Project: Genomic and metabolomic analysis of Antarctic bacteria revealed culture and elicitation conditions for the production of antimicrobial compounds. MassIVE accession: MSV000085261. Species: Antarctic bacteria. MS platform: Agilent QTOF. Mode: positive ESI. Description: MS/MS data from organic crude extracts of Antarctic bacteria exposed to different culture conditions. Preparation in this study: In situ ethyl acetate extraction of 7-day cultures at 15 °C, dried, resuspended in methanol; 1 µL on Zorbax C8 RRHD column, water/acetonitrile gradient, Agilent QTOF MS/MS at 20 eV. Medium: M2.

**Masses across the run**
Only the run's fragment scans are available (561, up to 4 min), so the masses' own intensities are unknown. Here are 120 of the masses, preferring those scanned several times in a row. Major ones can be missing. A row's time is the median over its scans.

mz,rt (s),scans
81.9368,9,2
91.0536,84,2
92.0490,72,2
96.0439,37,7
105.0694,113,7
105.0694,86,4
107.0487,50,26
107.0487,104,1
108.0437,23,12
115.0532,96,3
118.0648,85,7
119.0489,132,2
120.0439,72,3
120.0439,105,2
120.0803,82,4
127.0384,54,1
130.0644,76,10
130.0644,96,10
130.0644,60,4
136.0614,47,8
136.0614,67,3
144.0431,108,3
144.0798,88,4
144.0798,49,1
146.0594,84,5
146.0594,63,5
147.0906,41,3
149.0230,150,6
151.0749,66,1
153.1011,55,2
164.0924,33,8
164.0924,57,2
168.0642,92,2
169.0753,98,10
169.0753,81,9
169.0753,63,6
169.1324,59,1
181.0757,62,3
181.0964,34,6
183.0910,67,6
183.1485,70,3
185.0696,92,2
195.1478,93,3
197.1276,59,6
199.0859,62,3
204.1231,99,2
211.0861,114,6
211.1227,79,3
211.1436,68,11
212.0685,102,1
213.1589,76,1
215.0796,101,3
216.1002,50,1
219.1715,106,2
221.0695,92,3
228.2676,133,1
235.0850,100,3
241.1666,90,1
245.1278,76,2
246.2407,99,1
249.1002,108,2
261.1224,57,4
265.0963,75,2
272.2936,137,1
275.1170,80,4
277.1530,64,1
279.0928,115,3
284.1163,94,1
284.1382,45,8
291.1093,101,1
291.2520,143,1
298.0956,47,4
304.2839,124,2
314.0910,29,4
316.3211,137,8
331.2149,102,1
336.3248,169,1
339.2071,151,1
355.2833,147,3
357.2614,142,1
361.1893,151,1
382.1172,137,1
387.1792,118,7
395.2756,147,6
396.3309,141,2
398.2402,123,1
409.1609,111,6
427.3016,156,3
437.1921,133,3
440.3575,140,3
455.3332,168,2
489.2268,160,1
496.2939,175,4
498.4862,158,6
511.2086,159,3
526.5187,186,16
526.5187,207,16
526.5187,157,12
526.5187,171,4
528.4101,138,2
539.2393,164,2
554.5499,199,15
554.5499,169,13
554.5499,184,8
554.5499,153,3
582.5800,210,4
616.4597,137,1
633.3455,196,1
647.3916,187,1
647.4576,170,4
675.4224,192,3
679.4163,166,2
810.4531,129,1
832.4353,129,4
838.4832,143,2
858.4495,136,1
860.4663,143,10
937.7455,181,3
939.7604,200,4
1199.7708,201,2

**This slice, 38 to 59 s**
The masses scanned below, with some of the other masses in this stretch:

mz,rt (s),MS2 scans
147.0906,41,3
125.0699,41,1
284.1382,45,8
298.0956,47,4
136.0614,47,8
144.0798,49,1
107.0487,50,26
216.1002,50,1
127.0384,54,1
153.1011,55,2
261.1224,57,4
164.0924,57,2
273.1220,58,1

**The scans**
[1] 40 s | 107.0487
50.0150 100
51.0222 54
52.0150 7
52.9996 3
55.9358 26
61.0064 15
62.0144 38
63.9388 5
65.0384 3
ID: Composition C7H7O+; not identified further.
Peak formulas, by exact mass:
- 51.0222 C4H3+ (loss of C3H4O)

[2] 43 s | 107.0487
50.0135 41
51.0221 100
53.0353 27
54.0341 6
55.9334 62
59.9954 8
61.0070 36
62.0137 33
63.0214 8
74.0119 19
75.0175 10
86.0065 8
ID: Composition C7H7O+; not identified further.
Peak formulas, by exact mass:
- 51.0221 C4H3+ (loss of C3H4O)
- 63.0214 C5H3+ (loss of C2H4O)

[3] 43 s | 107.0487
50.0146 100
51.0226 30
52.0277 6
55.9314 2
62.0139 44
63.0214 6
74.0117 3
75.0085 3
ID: Composition C7H7O+; not identified further.
Peak formulas, by exact mass:
- 51.0226 C4H3+ (loss of C3H4O)
- 63.0214 C5H3+ (loss of C2H4O)

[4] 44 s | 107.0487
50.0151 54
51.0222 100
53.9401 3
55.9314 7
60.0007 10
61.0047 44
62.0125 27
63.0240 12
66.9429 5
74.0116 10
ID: Composition C7H7O+; not identified further.
Peak formulas, by exact mass:
- 51.0222 C4H3+ (loss of C3H4O)
- 63.0240 C5H3+ (loss of C2H4O)

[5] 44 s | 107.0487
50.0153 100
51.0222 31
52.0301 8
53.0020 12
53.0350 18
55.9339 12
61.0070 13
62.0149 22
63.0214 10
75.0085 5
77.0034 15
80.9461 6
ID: Composition C7H7O+; not identified further.
Peak formulas, by exact mass:
- 51.0222 C4H3+ (loss of C3H4O)
- 53.0020 C3HO+ (loss of C4H6)
- 63.0214 C5H3+ (loss of C2H4O)

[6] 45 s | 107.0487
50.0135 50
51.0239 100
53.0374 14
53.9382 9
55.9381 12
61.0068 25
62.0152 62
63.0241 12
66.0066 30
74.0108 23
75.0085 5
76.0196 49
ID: Composition C7H7O+; not identified further.
Peak formulas, by exact mass:
- 51.0239 C4H3+ (loss of C3H4O)
- 53.0374 C4H5+ (loss of C3H2O)
- 63.0241 C5H3+ (loss of C2H4O)

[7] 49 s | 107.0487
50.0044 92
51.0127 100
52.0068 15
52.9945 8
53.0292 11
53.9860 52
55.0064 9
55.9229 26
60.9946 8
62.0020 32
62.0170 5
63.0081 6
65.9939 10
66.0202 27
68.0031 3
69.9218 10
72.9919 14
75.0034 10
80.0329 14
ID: Ion formula probably C7H7O+. A better scan would help confirm this. Much of the strong signal is not assigned to this ion.

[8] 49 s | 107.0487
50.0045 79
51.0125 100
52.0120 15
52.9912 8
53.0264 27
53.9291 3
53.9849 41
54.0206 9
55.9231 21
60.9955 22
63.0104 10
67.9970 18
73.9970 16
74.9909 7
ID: Ion formula probably C7H7O+. A better scan would help confirm this. Much of the strong signal is not assigned to this ion.

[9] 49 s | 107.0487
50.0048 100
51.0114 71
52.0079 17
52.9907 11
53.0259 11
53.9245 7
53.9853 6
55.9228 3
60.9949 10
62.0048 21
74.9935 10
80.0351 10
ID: Ion formula probably C7H7O+. A better scan would help confirm this. Much of the strong signal is not assigned to this ion.

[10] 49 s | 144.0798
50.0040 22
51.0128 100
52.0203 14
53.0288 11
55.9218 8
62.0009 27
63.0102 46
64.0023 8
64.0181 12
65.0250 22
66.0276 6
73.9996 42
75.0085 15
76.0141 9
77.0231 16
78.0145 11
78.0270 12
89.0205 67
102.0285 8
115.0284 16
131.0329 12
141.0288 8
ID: Composition C10H10N+; not identified further. A better scan would help confirm this. Much of the strong signal is not assigned to this ion.

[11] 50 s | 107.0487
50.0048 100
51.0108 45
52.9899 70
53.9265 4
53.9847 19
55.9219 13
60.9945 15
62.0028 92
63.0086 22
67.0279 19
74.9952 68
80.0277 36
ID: Ion formula probably C7H7O+. A better scan would help confirm this. Much of the strong signal is not assigned to this ion.

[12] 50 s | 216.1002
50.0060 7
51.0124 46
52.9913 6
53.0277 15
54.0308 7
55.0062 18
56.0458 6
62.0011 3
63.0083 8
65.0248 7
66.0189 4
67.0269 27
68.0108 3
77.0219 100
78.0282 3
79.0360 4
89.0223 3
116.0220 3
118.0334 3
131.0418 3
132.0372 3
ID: Ion formula probably C13H14NO2+. A better scan would help confirm this. Much of the strong signal is not assigned to this ion.

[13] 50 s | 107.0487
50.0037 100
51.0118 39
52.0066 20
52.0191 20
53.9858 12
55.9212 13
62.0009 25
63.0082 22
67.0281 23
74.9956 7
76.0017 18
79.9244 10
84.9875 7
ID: Ion formula probably C7H7O+. A better scan would help confirm this. Much of the strong signal is not assigned to this ion.

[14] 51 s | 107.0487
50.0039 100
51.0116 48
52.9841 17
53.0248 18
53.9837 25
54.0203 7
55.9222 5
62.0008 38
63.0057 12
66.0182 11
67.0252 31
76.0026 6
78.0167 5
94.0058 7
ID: Composition C7H7O+; not identified further. A better scan would help confirm this. Much of the strong signal is not assigned to this ion.

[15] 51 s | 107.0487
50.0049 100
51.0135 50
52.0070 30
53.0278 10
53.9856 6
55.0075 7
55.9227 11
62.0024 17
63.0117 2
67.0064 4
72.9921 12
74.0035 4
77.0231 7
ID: Ion formula probably C7H7O+. A better scan would help confirm this. Much of the strong signal is not assigned to this ion.

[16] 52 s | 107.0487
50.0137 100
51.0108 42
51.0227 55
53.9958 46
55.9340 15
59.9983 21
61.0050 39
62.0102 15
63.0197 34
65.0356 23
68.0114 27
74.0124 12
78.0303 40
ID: Ion formula probably C7H7O+. Much of the strong signal is not assigned to this ion.

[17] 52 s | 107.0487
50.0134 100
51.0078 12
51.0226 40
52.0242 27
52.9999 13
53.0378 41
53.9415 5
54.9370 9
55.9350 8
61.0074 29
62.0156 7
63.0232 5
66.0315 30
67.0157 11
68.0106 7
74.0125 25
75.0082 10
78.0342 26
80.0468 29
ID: Composition C7H7O+; not identified further.
Peak formulas, by exact mass:
- 51.0226 C4H3+ (loss of C3H4O)
- 53.0378 C4H5+ (loss of C3H2O)
- 63.0232 C5H3+ (loss of C2H4O)

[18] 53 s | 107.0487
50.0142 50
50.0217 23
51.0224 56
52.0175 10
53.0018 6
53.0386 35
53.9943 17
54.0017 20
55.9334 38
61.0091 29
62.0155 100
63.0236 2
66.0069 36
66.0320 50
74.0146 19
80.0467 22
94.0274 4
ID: Composition C7H7O+; not identified further. A better scan would help confirm this.
Peak formulas, by exact mass:
- 51.0224 C4H3+ (loss of C3H4O)
- 53.0018 C3HO+ (loss of C4H6)
- 53.0386 C4H5+ (loss of C3H2O)

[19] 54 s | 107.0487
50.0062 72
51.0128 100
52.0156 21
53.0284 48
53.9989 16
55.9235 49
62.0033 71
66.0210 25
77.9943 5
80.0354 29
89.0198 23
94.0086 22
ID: Ion formula probably C7H7O+. A better scan would help confirm this. Much of the strong signal is not assigned to this ion.

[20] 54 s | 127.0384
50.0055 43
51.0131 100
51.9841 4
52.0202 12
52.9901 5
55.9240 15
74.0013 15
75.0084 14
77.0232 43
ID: Ion formula probably C6H7O3+. Much of the strong signal is not assigned to this ion.

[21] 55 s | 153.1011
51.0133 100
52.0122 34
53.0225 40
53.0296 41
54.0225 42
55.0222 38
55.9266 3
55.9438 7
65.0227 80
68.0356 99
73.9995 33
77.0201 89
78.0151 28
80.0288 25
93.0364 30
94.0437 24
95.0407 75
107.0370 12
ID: Ion formula probably C8H13N2O+. Another ion of the same compound would help confirm this. Much of the strong signal is not assigned to this ion.

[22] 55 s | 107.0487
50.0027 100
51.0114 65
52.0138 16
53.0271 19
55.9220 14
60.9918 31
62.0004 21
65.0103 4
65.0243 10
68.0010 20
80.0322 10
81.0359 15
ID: Ion formula probably C7H7O+. Much of the strong signal is not assigned to this ion.

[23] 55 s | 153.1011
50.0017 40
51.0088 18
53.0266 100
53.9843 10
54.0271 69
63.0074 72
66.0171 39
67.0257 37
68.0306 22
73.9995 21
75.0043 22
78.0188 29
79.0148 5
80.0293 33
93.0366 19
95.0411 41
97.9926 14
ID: Ion formula probably C8H13N2O+. Another ion of the same compound would help confirm this. Much of the strong signal is not assigned to this ion.

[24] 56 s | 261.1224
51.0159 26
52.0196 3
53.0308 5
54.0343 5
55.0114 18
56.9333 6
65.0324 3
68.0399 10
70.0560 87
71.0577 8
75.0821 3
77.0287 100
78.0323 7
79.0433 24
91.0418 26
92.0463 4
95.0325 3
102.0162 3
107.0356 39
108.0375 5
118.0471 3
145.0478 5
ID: Composition C14H17N2O3+; not identified further. A better scan would help confirm this. Much of the strong signal is not assigned to this ion.

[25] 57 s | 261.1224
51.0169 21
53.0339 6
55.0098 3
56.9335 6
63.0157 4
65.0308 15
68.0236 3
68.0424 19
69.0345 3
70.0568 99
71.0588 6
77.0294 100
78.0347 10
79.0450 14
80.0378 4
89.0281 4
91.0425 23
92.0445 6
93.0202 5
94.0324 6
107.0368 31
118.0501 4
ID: Composition C14H17N2O3+; not identified further. A better scan would help confirm this. Much of the strong signal is not assigned to this ion.

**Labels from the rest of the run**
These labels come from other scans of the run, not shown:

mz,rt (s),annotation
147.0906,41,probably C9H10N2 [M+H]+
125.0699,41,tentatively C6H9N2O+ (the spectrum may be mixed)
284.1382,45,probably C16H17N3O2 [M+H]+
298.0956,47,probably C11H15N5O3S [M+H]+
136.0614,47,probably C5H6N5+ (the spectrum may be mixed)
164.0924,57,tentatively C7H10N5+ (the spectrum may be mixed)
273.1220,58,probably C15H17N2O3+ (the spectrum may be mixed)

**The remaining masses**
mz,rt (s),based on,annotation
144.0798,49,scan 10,probably C10H10N+ (the spectrum may be mixed)
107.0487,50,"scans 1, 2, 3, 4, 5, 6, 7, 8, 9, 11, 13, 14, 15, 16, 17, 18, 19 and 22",C7H7O+
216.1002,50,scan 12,tentatively C13H14NO2+ (the spectrum may be mixed)
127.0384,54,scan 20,tentatively C6H7O3+ (the spectrum may be mixed)
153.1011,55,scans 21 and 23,tentatively C8H13N2O+ (the spectrum may be mixed)
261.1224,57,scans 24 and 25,probably C14H17N2O3+ (the spectrum may be mixed)